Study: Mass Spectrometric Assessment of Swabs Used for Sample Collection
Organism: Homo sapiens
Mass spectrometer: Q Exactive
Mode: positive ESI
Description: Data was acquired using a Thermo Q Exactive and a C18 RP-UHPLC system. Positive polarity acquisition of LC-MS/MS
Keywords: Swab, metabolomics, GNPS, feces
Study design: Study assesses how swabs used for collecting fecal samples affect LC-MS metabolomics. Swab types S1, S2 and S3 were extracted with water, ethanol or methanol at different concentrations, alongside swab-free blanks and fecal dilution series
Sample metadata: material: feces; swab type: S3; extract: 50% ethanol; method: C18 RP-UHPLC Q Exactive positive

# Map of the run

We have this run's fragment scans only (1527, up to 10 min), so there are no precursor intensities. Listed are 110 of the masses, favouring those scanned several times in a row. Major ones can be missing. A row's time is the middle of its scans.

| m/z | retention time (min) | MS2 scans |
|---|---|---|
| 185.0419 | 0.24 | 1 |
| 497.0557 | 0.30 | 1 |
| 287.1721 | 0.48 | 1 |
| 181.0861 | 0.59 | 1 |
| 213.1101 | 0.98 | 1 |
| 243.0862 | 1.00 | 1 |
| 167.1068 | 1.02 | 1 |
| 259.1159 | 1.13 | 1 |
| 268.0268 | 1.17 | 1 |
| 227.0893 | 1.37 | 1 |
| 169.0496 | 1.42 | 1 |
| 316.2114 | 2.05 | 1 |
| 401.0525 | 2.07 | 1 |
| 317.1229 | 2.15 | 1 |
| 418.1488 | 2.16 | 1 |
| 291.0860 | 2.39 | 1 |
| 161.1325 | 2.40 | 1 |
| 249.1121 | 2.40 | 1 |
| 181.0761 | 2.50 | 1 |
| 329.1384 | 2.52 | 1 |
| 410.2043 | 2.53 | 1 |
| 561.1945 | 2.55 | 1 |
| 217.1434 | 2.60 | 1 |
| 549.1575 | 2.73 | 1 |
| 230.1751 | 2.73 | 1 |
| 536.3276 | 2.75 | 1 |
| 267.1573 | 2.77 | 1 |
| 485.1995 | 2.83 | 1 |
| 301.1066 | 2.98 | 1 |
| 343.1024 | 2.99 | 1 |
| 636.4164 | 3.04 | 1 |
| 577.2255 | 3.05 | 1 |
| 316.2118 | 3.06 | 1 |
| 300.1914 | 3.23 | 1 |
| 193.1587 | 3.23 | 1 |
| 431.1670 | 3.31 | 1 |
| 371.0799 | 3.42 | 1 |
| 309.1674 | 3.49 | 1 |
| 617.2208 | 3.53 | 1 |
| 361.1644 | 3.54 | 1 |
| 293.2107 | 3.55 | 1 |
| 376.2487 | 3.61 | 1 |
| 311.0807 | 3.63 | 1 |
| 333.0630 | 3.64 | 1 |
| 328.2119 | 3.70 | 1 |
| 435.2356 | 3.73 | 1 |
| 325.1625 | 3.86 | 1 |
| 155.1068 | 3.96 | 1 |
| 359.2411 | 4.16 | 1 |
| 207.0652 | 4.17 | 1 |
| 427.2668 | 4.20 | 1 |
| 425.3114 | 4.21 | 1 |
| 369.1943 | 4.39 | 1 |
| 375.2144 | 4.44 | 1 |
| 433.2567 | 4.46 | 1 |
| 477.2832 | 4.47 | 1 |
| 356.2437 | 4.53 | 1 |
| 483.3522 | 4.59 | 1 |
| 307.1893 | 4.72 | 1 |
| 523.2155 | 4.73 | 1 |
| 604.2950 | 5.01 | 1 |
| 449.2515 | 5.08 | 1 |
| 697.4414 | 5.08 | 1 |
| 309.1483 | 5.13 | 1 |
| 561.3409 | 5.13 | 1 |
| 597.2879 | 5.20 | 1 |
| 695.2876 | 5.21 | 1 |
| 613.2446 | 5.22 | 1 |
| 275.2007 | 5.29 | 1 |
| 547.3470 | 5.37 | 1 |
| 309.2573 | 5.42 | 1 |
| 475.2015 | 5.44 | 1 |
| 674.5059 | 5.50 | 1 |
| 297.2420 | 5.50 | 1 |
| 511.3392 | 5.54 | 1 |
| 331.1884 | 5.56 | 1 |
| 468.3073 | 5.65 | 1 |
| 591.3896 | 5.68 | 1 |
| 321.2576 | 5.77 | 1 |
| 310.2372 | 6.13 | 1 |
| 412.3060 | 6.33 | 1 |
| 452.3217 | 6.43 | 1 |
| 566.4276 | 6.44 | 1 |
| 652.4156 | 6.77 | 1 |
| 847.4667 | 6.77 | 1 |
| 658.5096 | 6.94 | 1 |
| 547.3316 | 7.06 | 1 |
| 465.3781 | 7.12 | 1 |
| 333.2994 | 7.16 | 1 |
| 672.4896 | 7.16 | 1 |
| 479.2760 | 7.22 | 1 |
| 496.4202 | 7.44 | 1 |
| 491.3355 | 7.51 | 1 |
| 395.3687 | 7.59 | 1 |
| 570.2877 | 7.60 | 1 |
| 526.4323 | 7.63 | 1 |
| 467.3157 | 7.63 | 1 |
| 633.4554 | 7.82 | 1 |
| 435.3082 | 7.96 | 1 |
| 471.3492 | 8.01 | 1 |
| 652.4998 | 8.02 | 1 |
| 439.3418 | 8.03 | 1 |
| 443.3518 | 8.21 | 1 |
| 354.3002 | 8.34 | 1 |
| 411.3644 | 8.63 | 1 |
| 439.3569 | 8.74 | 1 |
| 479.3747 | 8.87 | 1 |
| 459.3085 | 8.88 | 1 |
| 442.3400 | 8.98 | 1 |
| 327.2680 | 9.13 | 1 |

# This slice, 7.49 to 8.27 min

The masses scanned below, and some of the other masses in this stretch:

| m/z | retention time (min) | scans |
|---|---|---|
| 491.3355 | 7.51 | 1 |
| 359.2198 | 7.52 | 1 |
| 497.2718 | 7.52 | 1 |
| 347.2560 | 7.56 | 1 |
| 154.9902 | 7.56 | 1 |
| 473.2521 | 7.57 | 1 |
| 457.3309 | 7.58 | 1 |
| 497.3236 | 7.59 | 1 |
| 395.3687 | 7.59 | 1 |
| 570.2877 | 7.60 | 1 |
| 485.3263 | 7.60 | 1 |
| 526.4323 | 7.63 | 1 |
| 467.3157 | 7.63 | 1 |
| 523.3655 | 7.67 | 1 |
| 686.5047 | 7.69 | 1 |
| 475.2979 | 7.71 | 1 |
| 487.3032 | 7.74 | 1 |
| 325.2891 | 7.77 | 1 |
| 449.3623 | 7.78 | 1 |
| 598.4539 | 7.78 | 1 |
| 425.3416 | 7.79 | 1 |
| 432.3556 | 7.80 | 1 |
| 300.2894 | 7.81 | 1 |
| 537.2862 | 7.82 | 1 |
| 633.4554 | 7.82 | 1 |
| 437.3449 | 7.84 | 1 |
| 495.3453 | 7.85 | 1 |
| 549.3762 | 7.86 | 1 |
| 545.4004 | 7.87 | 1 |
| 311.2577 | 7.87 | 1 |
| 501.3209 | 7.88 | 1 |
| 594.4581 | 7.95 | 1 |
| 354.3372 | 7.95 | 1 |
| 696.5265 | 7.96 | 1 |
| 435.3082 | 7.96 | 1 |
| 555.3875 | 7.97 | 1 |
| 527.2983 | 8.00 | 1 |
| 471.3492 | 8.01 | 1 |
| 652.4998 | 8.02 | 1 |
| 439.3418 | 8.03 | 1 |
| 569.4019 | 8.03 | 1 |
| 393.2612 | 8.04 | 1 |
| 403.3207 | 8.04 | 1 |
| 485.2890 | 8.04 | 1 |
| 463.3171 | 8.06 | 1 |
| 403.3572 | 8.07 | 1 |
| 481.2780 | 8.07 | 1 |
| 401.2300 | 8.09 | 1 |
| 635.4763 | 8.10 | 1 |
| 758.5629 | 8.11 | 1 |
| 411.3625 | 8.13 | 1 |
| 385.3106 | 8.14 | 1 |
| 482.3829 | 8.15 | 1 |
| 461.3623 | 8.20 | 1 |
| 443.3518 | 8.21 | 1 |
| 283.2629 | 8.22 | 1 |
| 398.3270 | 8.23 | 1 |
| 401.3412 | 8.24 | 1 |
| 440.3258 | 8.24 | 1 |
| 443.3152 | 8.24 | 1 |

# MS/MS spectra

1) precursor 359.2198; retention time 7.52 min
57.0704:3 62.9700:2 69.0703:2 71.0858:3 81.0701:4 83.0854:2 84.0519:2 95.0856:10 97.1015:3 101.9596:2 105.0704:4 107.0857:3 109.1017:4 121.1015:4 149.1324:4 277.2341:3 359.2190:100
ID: Best ion formula, uncertain: C20H32NaO4+.
Peak assignments: 57.0704 C4H9+; 69.0703 C5H9+; 71.0858 C5H11+; 81.0701 C6H9+; 83.0854 C6H11+; 95.0856 C7H11+; 97.1015 C7H13+; 105.0704 C8H9+; 107.0857 C8H11+; 109.1017 C8H13+; 121.1015 C9H13+; 149.1324 C11H17+; 359.2190 C20H32NaO4+ precursor

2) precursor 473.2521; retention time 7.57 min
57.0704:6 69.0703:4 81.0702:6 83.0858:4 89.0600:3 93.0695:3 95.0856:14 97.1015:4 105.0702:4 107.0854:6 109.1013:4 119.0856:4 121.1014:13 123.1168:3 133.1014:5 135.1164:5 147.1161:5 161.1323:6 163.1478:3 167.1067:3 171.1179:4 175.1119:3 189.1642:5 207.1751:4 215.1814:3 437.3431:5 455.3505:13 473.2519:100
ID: By mass alone: 163.1478 C12H19+, 161.1323 C12H17+, 135.1164 C10H15+, 133.1014 C10H13+, 123.1168 C9H15+, 121.1014 C9H13+, 119.0856 C9H11+, 109.1013 C8H13+, 107.0854 C8H11+, 105.0702 C8H9+, 97.1015 C7H13+, 95.0856 C7H11+, 93.0695 C7H9+, 89.0600 C4H9O2+, 83.0858 C6H11+, 81.0702 C6H9+, 69.0703 C5H9+, 57.0704 C4H9+. Commonly read as 89.0600 (polyethylene glycol unit), though other structures fit.

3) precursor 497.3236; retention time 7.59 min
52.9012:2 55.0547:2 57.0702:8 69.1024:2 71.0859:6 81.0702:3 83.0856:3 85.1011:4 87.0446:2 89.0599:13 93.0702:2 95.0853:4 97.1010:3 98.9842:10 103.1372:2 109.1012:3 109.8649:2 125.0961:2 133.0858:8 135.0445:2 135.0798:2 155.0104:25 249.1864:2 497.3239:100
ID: Best ion formula, uncertain: C29H46NaO5+. This ion alone may not settle the call.
Peak assignments: 55.0547 C4H7+; 57.0702 C4H9+; 71.0859 C5H11+; 81.0702 C6H9+; 83.0856 C6H11+; 85.1011 C6H13+; 87.0446 C4H7O2+; 93.0702 C7H9+; 95.0853 C7H11+; 97.1010 C7H13+; 109.1012 C8H13+; 125.0961 C8H13O+; 135.0445 C8H7O2+; 135.0798 C9H11O+; 497.3239 C29H46NaO5+ precursor

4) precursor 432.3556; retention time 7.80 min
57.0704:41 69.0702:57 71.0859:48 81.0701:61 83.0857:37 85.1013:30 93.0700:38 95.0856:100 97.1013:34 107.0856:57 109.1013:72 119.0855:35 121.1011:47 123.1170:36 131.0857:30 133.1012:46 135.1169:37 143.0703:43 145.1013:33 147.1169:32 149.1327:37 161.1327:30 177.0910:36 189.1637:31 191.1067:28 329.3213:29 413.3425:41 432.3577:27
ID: Best ion formula, uncertain: C28H47O3+. The selected precursor is its M+1 isotope peak.

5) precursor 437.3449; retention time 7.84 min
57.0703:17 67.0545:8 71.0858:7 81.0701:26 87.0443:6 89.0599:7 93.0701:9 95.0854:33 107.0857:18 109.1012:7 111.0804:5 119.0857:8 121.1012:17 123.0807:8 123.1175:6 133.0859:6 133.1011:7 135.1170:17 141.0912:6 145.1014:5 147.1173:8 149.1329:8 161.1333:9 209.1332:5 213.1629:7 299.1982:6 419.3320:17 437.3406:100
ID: By mass alone: 161.1333 C12H17+, 149.1329 C11H17+, 147.1173 C11H15+, 145.1014 C11H13+, 141.0912 C8H13O2+, 135.1170 C10H15+, 133.1011 C10H13+, 133.0859 C6H13O3+, 123.1175 C9H15+, 123.0807 C8H11O+, 121.1012 C9H13+, 119.0857 C9H11+, 111.0804 C7H11O+, 109.1012 C8H13+, 107.0857 C8H11+, 95.0854 C7H11+, 93.0701 C7H9+, 89.0599 C4H9O2+, 87.0443 C4H7O2+, 81.0701 C6H9+, 71.0858 C5H11+, 67.0545 C5H7+, 57.0703 C4H9+. Commonly read as 133.0859 (polyethylene glycol unit), 89.0599 (polyethylene glycol unit), though other structures fit.

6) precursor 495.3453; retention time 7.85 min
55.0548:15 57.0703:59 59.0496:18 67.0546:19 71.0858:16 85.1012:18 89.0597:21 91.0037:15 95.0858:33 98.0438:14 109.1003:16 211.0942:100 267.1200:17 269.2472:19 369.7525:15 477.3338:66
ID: By mass alone: 95.0858 C7H11+, 89.0597 C4H9O2+, 85.1012 C6H13+, 71.0858 C5H11+, 67.0546 C5H7+, 59.0496 C3H7O+, 57.0703 C4H9+, 55.0548 C4H7+. Commonly read as 89.0597 (polyethylene glycol unit), though other structures fit.

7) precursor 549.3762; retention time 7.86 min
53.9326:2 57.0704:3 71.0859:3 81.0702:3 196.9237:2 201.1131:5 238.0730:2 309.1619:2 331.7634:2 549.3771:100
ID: Ion C30H54NaO7+, likely [M+Na]+ of C30H54O7; structure open. This ion alone may not settle the call.
Peak assignments: 57.0704 C4H9+; 71.0859 C5H11+; 81.0702 C6H9+; 201.1131 C10H17O4+; 549.3771 C30H54NaO7+ precursor

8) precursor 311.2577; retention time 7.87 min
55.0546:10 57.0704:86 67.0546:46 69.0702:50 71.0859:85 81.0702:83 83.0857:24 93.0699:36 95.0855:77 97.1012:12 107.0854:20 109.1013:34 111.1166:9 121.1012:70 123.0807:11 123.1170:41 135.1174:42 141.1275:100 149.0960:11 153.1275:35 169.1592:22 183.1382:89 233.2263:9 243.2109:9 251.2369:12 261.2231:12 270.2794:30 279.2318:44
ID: Composition C19H35O3+; not identified further.
Peak assignments: 55.0546 C4H7+; 57.0704 C4H9+; 67.0546 C5H7+; 69.0702 C5H9+; 71.0859 C5H11+; 81.0702 C6H9+; 83.0857 C6H11+; 93.0699 C7H9+; 95.0855 C7H11+; 97.1012 C7H13+; 107.0854 C8H11+; 109.1013 C8H13+; 111.1166 C8H15+; 121.1012 C9H13+; 123.0807 C8H11O+; 123.1170 C9H15+; 135.1174 C10H15+; 141.1275 C9H17O+; 149.0960 C10H13O+; 153.1275 C10H17O+; 169.1592 C11H21O+; 183.1382 C11H19O2+; 233.2263 C17H29+; 243.2109 C18H27+; 251.2369 C17H31O+; 279.2318 C18H31O2+

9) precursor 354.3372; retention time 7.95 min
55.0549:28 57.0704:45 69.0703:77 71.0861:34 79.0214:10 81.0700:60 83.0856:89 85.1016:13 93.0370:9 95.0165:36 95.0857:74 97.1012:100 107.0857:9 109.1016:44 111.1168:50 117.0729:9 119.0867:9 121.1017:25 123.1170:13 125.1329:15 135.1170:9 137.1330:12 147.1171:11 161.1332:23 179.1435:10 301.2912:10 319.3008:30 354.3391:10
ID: Composition C22H44NO2+; not identified further.
Peak assignments: 55.0549 C4H7+; 57.0704 C4H9+; 69.0703 C5H9+; 71.0861 C5H11+; 81.0700 C6H9+; 83.0856 C6H11+; 85.1016 C6H13+; 95.0857 C7H11+; 97.1012 C7H13+; 107.0857 C8H11+; 109.1016 C8H13+; 111.1168 C8H15+; 121.1017 C9H13+; 123.1170 C9H15+; 125.1329 C9H17+; 135.1170 C10H15+; 137.1330 C10H17+; 147.1171 C11H15+; 161.1332 C12H17+; 179.1435 C12H19O+; 319.3008 C22H39O+; 354.3391 C22H44NO2+ precursor

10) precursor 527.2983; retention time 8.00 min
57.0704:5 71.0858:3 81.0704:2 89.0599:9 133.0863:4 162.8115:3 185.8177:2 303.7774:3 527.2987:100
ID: By mass alone: 133.0863 C6H13O3+, 89.0599 C4H9O2+, 81.0704 C6H9+, 71.0858 C5H11+, 57.0704 C4H9+. Commonly read as 133.0863 (polyethylene glycol unit), 89.0599 (polyethylene glycol unit), though other structures fit. Ranked ion formulas (unconfirmed): C24H48O10P+ 0.49; C29H44NaO7+ 0.25; C31H43O7+ 0.10.

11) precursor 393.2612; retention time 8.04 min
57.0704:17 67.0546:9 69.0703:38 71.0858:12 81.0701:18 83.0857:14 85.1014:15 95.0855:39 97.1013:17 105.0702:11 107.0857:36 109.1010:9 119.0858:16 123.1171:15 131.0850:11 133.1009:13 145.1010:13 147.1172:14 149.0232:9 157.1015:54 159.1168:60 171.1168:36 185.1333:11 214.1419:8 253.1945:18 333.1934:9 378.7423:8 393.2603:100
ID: Best ion formula, uncertain: C21H38NaO5+. This ion alone may not settle the call.
Peak assignments: 57.0704 C4H9+; 67.0546 C5H7+; 69.0703 C5H9+; 71.0858 C5H11+; 81.0701 C6H9+; 83.0857 C6H11+; 85.1014 C6H13+; 95.0855 C7H11+; 97.1013 C7H13+; 105.0702 C8H9+; 107.0857 C8H11+; 109.1010 C8H13+; 119.0858 C9H11+; 123.1171 C9H15+; 131.0850 C10H11+; 133.1009 C10H13+; 145.1010 C11H13+; 147.1172 C11H15+; 157.1015 C12H13+; 159.1168 C12H15+; 171.1168 C13H15+; 185.1333 C14H17+; 253.1945 C19H25+; 393.2603 C21H38NaO5+ precursor

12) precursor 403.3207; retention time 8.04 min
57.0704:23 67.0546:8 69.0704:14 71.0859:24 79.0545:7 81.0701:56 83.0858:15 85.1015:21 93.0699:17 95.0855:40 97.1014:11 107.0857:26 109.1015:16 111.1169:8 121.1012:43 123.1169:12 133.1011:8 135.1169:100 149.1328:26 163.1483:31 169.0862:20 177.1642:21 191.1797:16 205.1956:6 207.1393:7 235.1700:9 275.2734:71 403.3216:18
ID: Composition C26H43O3+; not identified further.
Peak assignments: 57.0704 C4H9+; 67.0546 C5H7+; 69.0704 C5H9+; 71.0859 C5H11+; 79.0545 C6H7+; 81.0701 C6H9+; 83.0858 C6H11+; 85.1015 C6H13+; 93.0699 C7H9+; 95.0855 C7H11+; 97.1014 C7H13+; 107.0857 C8H11+; 109.1015 C8H13+; 111.1169 C8H15+; 121.1012 C9H13+; 123.1169 C9H15+; 133.1011 C10H13+; 135.1169 C10H15+; 149.1328 C11H17+; 163.1483 C12H19+; 169.0862 C9H13O3+; 177.1642 C13H21+; 191.1797 C14H23+; 205.1956 C15H25+; 235.1700 C15H23O2+; 275.2734 C20H35+; 403.3216 C26H43O3+ precursor

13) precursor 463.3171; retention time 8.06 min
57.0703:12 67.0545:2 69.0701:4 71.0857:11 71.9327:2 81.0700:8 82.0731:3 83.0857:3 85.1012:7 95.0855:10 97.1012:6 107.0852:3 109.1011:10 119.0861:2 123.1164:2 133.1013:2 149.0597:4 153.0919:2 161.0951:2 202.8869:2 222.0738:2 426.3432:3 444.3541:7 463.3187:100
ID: By mass alone: 153.0919 C9H13O2+, 133.1013 C10H13+, 123.1164 C9H15+, 119.0861 C9H11+, 109.1011 C8H13+, 107.0852 C8H11+, 97.1012 C7H13+, 95.0855 C7H11+, 85.1012 C6H13+, 83.0857 C6H11+, 81.0700 C6H9+, 71.0857 C5H11+, 69.0701 C5H9+, 67.0545 C5H7+, 57.0703 C4H9+. Ranked ion formulas (unconfirmed): C26H43N2O5+ 0.23; C24H48O6P+ 0.22.

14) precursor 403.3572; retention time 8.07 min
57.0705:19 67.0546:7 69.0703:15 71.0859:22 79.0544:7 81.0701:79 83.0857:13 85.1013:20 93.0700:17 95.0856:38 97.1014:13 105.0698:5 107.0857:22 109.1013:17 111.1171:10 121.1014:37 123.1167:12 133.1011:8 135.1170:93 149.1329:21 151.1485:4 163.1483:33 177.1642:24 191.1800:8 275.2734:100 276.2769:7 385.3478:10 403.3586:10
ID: Composition C27H47O2+; not identified further.
Peak assignments: 57.0705 C4H9+; 67.0546 C5H7+; 69.0703 C5H9+; 71.0859 C5H11+; 79.0544 C6H7+; 81.0701 C6H9+; 83.0857 C6H11+; 85.1013 C6H13+; 93.0700 C7H9+; 95.0856 C7H11+; 97.1014 C7H13+; 105.0698 C8H9+; 107.0857 C8H11+; 109.1013 C8H13+; 111.1171 C8H15+; 121.1014 C9H13+; 123.1167 C9H15+; 133.1011 C10H13+; 135.1170 C10H15+; 149.1329 C11H17+; 163.1483 C12H19+; 177.1642 C13H21+; 191.1800 C14H23+; 275.2734 C20H35+; 385.3478 C27H45O+; 403.3586 C27H47O2+ precursor

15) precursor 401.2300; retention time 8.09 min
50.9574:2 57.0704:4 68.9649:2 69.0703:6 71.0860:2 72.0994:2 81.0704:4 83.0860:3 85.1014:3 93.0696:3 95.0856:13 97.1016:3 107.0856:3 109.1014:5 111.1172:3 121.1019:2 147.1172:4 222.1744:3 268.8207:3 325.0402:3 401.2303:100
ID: Best ion formula, uncertain: C22H34NaO5+.
Peak assignments: 57.0704 C4H9+; 69.0703 C5H9+; 71.0860 C5H11+; 81.0704 C6H9+; 83.0860 C6H11+; 85.1014 C6H13+; 93.0696 C7H9+; 95.0856 C7H11+; 97.1016 C7H13+; 107.0856 C8H11+; 109.1014 C8H13+; 111.1172 C8H15+; 121.1019 C9H13+; 147.1172 C11H15+; 401.2303 C22H34NaO5+ precursor

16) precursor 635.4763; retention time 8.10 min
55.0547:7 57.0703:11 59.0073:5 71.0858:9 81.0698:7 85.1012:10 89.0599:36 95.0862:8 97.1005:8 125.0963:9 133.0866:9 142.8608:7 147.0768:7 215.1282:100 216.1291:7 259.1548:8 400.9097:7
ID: By mass alone: 147.0768 C5H11N2O3+, 133.0866 C6H13O3+, 125.0963 C8H13O+, 95.0862 C7H11+, 89.0599 C4H9O2+, 85.1012 C6H13+, 81.0698 C6H9+, 71.0858 C5H11+, 57.0703 C4H9+, 55.0547 C4H7+. Commonly read as 89.0599 (polyethylene glycol unit), though other structures fit. Ranked ion formulas (unconfirmed): C33H68N2O7P+ 0.12.

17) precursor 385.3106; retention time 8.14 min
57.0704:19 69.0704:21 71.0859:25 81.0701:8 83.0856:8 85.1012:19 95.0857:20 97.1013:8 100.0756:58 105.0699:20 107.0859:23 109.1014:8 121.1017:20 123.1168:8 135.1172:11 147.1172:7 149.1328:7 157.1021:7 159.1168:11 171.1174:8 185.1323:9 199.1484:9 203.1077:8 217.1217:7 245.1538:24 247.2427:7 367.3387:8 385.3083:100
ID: Best ion formula, uncertain: C26H41O2+. This ion alone may not settle the call.
Peak assignments: 57.0704 C4H9+; 69.0704 C5H9+; 71.0859 C5H11+; 81.0701 C6H9+; 83.0856 C6H11+; 85.1012 C6H13+; 95.0857 C7H11+; 97.1013 C7H13+; 105.0699 C8H9+; 107.0859 C8H11+; 109.1014 C8H13+; 121.1017 C9H13+; 123.1168 C9H15+; 135.1172 C10H15+; 147.1172 C11H15+; 149.1328 C11H17+; 157.1021 C12H13+; 159.1168 C12H15+; 171.1174 C13H15+; 185.1323 C14H17+; 199.1484 C15H19+; 203.1077 C13H15O2+; 217.1217 C14H17O2+; 245.1538 C16H21O2+; 247.2427 C18H31+; 385.3083 C26H41O2+ precursor

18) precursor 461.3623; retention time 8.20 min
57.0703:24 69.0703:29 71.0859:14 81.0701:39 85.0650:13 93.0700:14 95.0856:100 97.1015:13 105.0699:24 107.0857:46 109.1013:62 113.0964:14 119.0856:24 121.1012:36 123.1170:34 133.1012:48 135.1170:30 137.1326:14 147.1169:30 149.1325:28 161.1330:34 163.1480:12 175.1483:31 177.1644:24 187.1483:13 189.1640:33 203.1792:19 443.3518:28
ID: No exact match. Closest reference: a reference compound, CC(=O)OC(C)(C)C1CCC(C)(C2CCC3(C)C2CCC2C4(C)CCC(O)C(C)(C)C4CCC23C)O1 ([M+H]+ 503.4095), shifted by -42.0470 (-C3H6). Likely C29H48O4, observed as [M+H]+. Treat the relationship as a lead only.
Peak assignments: 69.0703 C5H9+; 81.0701 C6H9+; 85.0650 C5H9O+; 93.0700 C7H9+; 95.0856 C7H11+; 97.1015 C7H13+; 105.0699 C8H9+; 107.0857 C8H11+; 109.1013 C8H13+; 119.0856 C9H11+; 121.1012 C9H13+; 123.1170 C9H15+; 133.1012 C10H13+; 135.1170 C10H15+; 137.1326 C10H17+; 147.1169 C11H15+; 149.1325 C11H17+; 161.1330 C12H17+; 163.1480 C12H19+; 175.1483 C13H19+; 187.1483 C14H19+; 189.1640 C14H21+; 203.1792 C15H23+; 443.3518 C29H47O3+

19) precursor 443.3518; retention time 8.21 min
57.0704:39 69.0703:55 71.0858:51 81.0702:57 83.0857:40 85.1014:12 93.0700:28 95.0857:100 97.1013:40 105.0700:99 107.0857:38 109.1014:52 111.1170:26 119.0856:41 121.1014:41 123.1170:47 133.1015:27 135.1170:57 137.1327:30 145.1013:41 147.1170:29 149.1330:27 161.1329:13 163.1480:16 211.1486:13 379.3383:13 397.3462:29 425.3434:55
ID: Comes out with scan 18, and the two masses fit one molecule, C29H48O4, as [M+H]+ there and [M+H-H2O]+ here. So this ion is probably C29H47O3+.
Peak assignments: 57.0704 C4H9+; 69.0703 C5H9+; 71.0858 C5H11+; 81.0702 C6H9+; 83.0857 C6H11+; 93.0700 C7H9+; 95.0857 C7H11+; 97.1013 C7H13+; 105.0700 C8H9+; 107.0857 C8H11+; 109.1014 C8H13+; 119.0856 C9H11+; 121.1014 C9H13+; 123.1170 C9H15+; 133.1015 C10H13+; 135.1170 C10H15+; 145.1013 C11H13+; 147.1170 C11H15+; 149.1330 C11H17+; 161.1329 C12H17+; 397.3462 C28H45O+; 425.3434 C29H45O2+

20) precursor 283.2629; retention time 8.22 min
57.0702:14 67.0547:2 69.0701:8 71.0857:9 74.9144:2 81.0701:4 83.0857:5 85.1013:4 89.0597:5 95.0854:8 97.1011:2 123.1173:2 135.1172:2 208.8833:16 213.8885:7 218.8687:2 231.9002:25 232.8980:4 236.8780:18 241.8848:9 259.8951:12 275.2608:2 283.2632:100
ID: Composition C18H35O2+; not identified further.

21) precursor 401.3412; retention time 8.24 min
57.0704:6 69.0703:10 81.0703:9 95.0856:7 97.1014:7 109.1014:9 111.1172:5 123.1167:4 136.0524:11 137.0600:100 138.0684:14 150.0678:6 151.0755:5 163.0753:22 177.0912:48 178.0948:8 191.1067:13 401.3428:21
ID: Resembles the [M+H]+ spectrum of delta-Tocopherol (Cc1cc(O)cc2c1OC(C)(CCCC(C)CCCC(C)CCCC(C)C)CC2, m/z 403.3571); the precursor differs by -H2. Ion C27H45O2+, neutral C27H44O2. Suggests two fewer hydrogens (one more ring or double bond). The scaffold is a hypothesis.
Peak assignments: 57.0704 C4H9+; 69.0703 C5H9+; 81.0703 C6H9+; 95.0856 C7H11+; 97.1014 C7H13+; 109.1014 C8H13+; 111.1172 C8H15+; 136.0524 C8H8O2+•; 137.0600 C8H9O2+; 138.0684 C8H10O2+•; 151.0755 C9H11O2+; 163.0753 C10H11O2+; 177.0912 C11H13O2+; 191.1067 C12H15O2+; 401.3428 C27H45O2+ precursor

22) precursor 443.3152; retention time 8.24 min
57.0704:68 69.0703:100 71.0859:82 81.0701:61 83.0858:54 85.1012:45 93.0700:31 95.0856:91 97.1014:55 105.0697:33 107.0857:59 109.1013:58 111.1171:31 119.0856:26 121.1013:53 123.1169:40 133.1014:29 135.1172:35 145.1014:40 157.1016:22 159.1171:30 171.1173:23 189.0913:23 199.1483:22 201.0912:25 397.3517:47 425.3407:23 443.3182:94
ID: Composition C28H43O4+; not identified further.
Peak assignments: 57.0704 C4H9+; 69.0703 C5H9+; 71.0859 C5H11+; 81.0701 C6H9+; 83.0858 C6H11+; 85.1012 C6H13+; 93.0700 C7H9+; 95.0856 C7H11+; 97.1014 C7H13+; 105.0697 C8H9+; 107.0857 C8H11+; 109.1013 C8H13+; 111.1171 C8H15+; 119.0856 C9H11+; 121.1013 C9H13+; 123.1169 C9H15+; 133.1014 C10H13+; 135.1172 C10H15+; 145.1014 C11H13+; 157.1016 C12H13+; 159.1171 C12H15+; 171.1173 C13H15+; 189.0913 C12H13O2+; 199.1483 C15H19+; 201.0912 C13H13O2+; 443.3182 C28H43O4+ precursor

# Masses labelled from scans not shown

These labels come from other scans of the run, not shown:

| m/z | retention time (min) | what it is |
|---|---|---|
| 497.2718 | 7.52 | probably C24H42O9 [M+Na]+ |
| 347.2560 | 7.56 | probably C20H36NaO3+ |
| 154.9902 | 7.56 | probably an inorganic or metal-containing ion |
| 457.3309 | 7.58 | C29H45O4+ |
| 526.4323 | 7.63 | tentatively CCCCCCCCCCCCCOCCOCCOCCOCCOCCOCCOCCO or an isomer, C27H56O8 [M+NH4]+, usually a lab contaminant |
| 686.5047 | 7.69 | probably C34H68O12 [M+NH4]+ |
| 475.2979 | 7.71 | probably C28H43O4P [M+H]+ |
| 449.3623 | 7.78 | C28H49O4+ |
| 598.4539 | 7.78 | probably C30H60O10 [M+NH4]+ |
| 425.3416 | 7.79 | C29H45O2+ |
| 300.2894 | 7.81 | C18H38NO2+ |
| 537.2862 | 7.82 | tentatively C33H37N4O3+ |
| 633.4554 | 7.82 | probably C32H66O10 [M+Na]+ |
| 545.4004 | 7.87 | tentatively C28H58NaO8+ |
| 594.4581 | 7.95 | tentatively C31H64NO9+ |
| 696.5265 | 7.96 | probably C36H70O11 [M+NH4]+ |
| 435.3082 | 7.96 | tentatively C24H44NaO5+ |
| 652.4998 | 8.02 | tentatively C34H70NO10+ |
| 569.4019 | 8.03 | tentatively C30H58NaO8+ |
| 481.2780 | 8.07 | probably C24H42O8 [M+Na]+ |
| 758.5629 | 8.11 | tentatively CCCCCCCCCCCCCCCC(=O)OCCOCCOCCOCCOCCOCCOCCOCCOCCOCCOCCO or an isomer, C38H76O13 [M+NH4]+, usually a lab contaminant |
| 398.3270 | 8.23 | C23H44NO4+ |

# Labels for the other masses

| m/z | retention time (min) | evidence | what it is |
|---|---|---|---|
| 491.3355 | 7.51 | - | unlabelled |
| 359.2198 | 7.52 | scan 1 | tentatively C20H32NaO4+ |
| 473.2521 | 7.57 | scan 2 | unlabelled |
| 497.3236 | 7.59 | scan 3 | tentatively C29H46NaO5+ |
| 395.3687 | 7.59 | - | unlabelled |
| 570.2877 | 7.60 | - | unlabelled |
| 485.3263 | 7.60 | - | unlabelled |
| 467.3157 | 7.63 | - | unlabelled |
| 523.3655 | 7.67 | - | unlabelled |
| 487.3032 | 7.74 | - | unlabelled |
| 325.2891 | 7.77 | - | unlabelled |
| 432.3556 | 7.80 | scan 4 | perhaps an isotope peak of C28H47O3+ |
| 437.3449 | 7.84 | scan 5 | unlabelled |
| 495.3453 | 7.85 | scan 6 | unlabelled |
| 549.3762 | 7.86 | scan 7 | probably C30H54O7 [M+Na]+ |
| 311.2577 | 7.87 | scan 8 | C19H35O3+ |
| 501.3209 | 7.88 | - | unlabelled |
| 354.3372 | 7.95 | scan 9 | C22H44NO2+ |
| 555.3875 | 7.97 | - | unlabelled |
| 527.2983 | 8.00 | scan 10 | unlabelled |
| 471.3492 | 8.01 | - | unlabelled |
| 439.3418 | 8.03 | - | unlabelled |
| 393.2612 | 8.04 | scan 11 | tentatively C21H38NaO5+ |
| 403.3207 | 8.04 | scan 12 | C26H43O3+ |
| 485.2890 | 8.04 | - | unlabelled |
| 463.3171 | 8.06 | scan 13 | unlabelled |
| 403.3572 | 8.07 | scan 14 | C27H47O2+ |
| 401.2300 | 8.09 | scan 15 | tentatively C22H34NaO5+ |
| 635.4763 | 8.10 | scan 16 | unlabelled |
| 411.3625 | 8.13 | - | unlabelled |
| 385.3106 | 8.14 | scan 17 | tentatively C26H41O2+ |
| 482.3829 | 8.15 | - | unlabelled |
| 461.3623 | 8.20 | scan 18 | probably C29H48O4 [M+H]+ |
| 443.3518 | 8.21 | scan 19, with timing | probably [M+H-H2O]+ of the molecule that gives 461.3623 (C29H48O4) |
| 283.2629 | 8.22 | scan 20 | probably C18H35O2+ |
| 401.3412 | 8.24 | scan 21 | probably C27H44O2 [M+H]+ |
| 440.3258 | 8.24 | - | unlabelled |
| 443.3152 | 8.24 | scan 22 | C28H43O4+ |

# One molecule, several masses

- At 8.20 min, 2 masses probably come from one molecule, C29H48O4: 461.3623 [M+H]+ and 443.3518 [M+H-H2O]+.